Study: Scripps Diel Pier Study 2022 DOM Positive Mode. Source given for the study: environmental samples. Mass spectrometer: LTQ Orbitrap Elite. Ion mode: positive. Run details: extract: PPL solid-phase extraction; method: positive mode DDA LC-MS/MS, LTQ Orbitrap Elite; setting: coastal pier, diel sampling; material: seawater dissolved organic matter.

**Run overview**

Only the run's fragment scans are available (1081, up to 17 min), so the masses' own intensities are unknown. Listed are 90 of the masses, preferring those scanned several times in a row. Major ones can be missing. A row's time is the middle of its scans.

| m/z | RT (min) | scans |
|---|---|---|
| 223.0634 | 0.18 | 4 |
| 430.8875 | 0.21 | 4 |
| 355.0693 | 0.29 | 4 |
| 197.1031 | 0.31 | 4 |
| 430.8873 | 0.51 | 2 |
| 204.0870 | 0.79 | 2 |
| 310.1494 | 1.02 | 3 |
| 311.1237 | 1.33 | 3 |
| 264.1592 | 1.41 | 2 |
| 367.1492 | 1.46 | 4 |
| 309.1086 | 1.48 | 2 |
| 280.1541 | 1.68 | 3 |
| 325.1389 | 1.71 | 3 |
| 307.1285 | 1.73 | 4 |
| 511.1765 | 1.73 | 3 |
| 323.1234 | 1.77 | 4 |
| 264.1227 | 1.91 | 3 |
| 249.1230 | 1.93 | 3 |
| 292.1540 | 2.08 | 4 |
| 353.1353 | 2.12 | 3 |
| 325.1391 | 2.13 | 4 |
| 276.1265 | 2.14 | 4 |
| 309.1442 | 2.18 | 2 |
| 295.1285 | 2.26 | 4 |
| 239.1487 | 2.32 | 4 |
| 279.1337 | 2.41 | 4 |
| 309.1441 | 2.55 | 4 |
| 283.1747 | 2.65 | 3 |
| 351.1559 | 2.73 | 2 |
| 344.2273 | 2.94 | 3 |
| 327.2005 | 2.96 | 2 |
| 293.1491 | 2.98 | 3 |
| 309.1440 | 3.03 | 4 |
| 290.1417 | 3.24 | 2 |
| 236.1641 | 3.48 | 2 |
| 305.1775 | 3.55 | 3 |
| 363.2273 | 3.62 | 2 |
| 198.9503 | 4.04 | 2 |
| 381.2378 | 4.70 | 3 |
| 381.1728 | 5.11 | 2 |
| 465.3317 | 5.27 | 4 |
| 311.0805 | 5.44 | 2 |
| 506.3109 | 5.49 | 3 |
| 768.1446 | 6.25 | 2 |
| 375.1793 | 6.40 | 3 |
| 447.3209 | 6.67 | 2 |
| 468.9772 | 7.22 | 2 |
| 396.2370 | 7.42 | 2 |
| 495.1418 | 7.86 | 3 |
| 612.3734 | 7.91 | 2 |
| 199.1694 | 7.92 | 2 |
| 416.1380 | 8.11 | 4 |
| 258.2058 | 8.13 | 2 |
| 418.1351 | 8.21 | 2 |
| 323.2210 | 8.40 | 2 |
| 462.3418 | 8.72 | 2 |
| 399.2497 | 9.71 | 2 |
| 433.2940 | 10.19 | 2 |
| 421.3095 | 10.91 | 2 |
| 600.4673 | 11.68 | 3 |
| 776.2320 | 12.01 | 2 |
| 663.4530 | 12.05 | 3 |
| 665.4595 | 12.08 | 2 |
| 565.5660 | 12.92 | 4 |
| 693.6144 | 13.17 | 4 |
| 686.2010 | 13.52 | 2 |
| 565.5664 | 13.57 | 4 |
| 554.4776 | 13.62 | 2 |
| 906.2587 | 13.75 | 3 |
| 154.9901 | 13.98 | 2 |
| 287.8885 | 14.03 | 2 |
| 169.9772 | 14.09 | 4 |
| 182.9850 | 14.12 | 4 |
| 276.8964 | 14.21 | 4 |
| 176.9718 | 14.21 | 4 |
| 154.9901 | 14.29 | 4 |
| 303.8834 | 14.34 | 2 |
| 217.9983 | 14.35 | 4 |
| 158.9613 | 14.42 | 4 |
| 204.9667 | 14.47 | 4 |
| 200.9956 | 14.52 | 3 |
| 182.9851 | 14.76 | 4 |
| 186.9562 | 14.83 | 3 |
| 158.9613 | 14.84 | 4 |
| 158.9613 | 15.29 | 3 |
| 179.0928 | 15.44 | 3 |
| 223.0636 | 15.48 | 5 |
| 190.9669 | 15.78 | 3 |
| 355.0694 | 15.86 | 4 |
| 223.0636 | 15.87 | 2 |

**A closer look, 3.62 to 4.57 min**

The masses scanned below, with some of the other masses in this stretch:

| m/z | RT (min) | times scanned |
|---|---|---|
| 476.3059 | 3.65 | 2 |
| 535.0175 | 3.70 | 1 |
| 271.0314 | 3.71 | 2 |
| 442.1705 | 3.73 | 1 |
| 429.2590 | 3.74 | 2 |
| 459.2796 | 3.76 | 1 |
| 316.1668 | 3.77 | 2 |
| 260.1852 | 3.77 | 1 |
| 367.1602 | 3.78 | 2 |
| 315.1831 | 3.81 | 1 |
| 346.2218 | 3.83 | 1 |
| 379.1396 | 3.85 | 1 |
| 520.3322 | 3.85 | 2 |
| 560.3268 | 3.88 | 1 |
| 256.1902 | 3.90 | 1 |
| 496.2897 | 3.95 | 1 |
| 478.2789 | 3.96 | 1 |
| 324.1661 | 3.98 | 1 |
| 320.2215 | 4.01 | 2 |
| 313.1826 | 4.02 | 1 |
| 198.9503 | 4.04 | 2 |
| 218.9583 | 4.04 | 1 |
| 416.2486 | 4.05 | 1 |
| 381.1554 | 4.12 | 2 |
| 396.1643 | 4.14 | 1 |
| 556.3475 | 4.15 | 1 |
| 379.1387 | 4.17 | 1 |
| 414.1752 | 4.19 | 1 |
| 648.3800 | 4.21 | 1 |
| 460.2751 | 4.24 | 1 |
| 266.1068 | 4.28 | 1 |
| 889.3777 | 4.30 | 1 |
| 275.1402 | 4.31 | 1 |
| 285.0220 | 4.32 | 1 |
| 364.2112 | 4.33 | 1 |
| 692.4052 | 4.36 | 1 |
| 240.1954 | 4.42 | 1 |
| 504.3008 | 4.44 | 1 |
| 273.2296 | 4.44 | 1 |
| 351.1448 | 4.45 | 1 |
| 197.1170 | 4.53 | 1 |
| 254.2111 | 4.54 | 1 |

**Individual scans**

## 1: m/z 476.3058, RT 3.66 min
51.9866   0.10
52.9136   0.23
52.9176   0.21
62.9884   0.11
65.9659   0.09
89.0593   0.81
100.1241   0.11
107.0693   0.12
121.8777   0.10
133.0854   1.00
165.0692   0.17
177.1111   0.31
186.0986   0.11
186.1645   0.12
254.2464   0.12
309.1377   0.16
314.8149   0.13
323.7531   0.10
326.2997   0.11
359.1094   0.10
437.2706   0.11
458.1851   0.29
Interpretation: [M+NH4]+ of C20H42O11, probably decaethylene glycol, OCCOCCOCCOCCOCCOCCOCCOCCOCCOCCO.
Candidates for C20H42O11 [M+NH4]+, with the chance of each: decaethylene glycol, OCCOCCOCCOCCOCCOCCOCCOCCOCCOCCO, p=0.81 | none of these, p=0.19
Assigned peaks: 254.2464: C16H32NO+ | 177.1111: C8H17O4+ | 165.0692: C13H9+ | 133.0854: C6H13O3+ | 107.0693: C4H11O3+ | 89.0593: C4H9O2+

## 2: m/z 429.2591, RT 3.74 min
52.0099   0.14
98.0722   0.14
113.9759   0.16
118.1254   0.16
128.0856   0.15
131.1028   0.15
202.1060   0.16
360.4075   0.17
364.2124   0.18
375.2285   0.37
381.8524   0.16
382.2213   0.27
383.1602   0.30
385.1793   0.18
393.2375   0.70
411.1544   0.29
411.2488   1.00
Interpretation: The ion is C21H37N2O7+. This scan alone may not settle the call.

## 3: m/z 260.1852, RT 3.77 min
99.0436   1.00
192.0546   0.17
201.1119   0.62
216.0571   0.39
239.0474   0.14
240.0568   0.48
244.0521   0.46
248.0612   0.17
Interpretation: Best ion formula, uncertain: C13H26NO4+.

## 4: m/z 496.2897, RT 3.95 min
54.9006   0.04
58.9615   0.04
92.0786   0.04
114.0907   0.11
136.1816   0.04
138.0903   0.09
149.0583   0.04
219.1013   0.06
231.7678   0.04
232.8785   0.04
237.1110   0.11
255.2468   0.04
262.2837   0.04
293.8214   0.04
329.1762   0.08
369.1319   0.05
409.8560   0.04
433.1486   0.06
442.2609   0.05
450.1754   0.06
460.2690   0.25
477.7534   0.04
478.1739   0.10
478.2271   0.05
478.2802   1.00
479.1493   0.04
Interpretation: Best ion formula, uncertain: C26H42NO8+. This ion alone may not settle the call.

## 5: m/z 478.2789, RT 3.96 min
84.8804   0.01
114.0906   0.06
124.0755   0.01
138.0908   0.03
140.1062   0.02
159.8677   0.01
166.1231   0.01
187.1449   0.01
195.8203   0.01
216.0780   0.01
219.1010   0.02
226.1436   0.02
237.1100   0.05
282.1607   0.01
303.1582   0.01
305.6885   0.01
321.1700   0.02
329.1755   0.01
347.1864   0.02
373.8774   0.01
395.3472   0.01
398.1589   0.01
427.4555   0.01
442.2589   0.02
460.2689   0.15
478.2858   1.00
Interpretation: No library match. No confident formula. Small ions: 140.1062 C8H14NO+, 138.0908 C8H12NO+, 124.0755 C7H10NO+, 114.0906 C6H12NO+.

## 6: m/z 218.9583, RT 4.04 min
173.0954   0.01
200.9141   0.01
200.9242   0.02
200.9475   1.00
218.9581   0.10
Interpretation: Reads as inorganic or metal-containing ion.

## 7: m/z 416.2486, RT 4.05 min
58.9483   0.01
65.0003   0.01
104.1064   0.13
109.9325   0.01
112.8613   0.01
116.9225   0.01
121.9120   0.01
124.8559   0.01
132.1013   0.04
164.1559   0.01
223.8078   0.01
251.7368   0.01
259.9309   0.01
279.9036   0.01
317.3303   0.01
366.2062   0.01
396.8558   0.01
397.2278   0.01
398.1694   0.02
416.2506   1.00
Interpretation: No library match. No confident formula. Small ions: 132.1013 C6H14NO2+, 104.1064 C5H14NO+. Possible markers: 104.1064 (choline).

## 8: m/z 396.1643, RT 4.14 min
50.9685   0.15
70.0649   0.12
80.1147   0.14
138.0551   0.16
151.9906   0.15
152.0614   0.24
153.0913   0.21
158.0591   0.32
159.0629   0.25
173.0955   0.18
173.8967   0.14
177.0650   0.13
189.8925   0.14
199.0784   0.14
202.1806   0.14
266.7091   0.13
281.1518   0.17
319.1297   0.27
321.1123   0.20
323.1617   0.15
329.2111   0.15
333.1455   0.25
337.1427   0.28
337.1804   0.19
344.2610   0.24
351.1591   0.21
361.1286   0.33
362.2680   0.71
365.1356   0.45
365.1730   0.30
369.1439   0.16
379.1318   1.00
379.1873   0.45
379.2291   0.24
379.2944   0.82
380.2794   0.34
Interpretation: Best ion formula, uncertain: C19H26NO8+. The call may need more than this one scan. Much of the strong signal is not assigned to this ion.

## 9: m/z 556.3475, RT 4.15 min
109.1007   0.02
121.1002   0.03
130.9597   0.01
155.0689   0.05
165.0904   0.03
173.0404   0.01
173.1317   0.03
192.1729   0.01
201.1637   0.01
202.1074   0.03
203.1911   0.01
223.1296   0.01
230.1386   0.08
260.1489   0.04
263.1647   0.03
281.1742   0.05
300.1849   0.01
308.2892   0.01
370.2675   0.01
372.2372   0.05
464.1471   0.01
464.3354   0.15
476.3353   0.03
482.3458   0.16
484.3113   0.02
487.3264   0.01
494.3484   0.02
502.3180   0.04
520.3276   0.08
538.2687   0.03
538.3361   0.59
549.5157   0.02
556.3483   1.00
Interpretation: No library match. No confident formula. Precursor loses H2O to 538.3361, C2H2O3 to 482.3458. Small ions: 173.1317 C13H17+.

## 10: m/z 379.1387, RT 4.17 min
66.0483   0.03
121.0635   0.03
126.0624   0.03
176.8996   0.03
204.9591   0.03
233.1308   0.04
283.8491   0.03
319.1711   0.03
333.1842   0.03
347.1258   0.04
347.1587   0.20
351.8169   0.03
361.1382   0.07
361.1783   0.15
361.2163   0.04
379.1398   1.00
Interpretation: Best ion formula, uncertain: C19H23O8+. Possibly formed in the source.

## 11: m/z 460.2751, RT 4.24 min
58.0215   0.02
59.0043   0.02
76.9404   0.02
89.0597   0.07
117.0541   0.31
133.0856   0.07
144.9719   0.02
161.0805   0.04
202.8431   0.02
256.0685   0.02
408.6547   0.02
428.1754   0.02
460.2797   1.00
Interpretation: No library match. No confident formula. Small ions: 161.0805 C7H13O4+, 133.0856 C6H13O3+, 117.0541 C5H9O3+, 89.0597 C4H9O2+. Possible markers: 133.0856 (polyethylene glycol unit), 89.0597 (polyethylene glycol unit).

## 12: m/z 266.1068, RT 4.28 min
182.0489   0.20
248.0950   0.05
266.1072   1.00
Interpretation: [M+H]+ of C11H15N5OS, probably CSc1nc(NCC=C(C)CO)c2[nH]cnc2n1. Likely class: Imidazopyrimidines.
Candidates for C11H15N5OS [M+H]+, with the chance of each: CSc1nc(NCC=C(C)CO)c2[nH]cnc2n1, p=0.80 | none of these, p=0.20
Assigned peaks: 266.1072: C11H16N5OS+ precursor | 248.0950: C11H14N5S+ (H2O lost) | 182.0489: C6H8N5S+ (C5H8O lost)

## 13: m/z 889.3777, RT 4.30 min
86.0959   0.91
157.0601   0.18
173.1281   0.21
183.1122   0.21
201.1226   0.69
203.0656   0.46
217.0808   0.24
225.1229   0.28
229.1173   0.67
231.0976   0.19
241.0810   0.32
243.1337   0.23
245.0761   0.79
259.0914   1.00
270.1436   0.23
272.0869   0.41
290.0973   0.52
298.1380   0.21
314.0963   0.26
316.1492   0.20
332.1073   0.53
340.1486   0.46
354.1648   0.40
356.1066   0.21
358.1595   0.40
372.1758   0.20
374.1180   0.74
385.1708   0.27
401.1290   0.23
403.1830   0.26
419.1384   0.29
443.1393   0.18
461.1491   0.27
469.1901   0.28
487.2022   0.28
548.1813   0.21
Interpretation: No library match. No confident formula. Small ions: 173.1281 C8H17N2O2+, 157.0601 C6H9N2O3+, 86.0959 C5H12N+. Possible markers: 86.0959 (leucine or isoleucine immonium).

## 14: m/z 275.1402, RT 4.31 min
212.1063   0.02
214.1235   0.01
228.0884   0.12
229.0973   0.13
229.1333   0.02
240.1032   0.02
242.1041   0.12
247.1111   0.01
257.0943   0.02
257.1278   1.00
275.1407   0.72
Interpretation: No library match. No confident formula. Precursor loses H2O to 257.1278, C2H6O to 229.0973.

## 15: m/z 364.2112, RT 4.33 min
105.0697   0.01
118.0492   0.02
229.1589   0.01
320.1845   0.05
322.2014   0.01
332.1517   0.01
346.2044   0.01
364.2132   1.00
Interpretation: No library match. Candidate ion formulas, none certain: C20H30NO5+ 0.93. Top candidate: [M+H]+ of C20H29NO5. Under C20H30NO5+: peaks explained: 320.1845 C18H26NO4+, 118.0492 C4H8NO3+, 105.0697 C8H9+.

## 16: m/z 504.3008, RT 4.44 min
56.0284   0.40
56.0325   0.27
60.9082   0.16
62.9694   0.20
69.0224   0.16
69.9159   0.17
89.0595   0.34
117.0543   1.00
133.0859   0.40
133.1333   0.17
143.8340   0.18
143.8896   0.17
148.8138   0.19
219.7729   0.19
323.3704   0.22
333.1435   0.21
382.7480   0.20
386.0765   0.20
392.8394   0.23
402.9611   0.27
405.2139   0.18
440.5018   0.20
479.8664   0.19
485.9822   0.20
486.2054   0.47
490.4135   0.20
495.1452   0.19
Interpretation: Best ion formula, uncertain: C21H46NO12+. This scan alone may not settle the call.

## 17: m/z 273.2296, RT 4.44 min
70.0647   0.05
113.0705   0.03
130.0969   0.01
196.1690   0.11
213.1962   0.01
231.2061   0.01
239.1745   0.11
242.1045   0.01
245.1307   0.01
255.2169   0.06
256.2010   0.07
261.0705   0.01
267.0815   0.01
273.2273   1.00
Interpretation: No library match. No confident formula. Small ions: 130.0969 C5H12N3O+, 113.0705 C5H9N2O+, 70.0647 C4H8N+. Possible markers: 70.0647 (proline immonium).

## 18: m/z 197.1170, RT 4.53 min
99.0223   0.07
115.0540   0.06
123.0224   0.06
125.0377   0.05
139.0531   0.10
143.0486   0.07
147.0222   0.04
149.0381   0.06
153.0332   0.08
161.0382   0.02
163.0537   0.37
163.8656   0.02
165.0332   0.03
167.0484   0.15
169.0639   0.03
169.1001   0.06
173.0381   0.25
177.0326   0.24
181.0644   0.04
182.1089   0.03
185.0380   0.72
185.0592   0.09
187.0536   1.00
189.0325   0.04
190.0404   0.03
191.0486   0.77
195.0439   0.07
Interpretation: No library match. No confident formula. Small ions: 169.1001 C13H13+.

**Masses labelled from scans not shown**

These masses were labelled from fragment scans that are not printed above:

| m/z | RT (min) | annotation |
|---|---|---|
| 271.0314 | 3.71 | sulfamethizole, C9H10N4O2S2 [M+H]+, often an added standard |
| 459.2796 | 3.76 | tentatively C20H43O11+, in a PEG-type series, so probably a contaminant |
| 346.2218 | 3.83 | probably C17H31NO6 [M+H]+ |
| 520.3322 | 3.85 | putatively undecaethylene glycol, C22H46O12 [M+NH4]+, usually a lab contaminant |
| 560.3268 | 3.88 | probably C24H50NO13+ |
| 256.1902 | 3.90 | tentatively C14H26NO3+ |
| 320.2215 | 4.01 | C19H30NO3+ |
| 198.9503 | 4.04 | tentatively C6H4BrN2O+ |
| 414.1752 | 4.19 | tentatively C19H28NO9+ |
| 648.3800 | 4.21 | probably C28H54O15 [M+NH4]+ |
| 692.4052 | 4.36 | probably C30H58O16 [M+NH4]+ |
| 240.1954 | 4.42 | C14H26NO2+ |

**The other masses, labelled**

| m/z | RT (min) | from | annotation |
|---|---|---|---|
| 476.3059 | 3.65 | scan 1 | likely decaethylene glycol, C20H42O11 [M+NH4]+, usually a lab contaminant |
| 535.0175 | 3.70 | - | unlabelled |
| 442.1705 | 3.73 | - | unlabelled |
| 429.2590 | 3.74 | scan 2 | probably C21H37N2O7+ |
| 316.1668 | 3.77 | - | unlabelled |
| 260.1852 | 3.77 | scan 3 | tentatively C13H26NO4+ |
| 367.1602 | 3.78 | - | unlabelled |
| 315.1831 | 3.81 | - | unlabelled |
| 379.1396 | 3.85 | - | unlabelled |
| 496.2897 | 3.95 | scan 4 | tentatively C26H42NO8+ |
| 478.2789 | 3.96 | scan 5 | unlabelled |
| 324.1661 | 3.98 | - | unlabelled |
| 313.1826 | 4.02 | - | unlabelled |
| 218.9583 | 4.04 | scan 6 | probably an inorganic or metal-containing ion |
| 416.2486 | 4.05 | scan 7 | unlabelled |
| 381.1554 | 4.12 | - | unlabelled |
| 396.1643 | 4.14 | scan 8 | tentatively C19H26NO8+ (the spectrum may be mixed) |
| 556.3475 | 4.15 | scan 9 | unlabelled |
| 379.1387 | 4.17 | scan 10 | tentatively C19H23O8+ |
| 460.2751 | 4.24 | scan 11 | unlabelled |
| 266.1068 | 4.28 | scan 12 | likely CSc1nc(NCC=C(C)CO)c2[nH]cnc2n1, C11H15N5OS [M+H]+ |
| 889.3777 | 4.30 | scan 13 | unlabelled |
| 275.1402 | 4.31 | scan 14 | unlabelled |
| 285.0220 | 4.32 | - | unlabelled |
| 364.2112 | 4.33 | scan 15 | unlabelled |
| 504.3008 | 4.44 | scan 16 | tentatively C21H46NO12+ |
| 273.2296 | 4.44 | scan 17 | unlabelled |
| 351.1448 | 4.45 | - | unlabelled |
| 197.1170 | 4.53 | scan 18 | unlabelled |
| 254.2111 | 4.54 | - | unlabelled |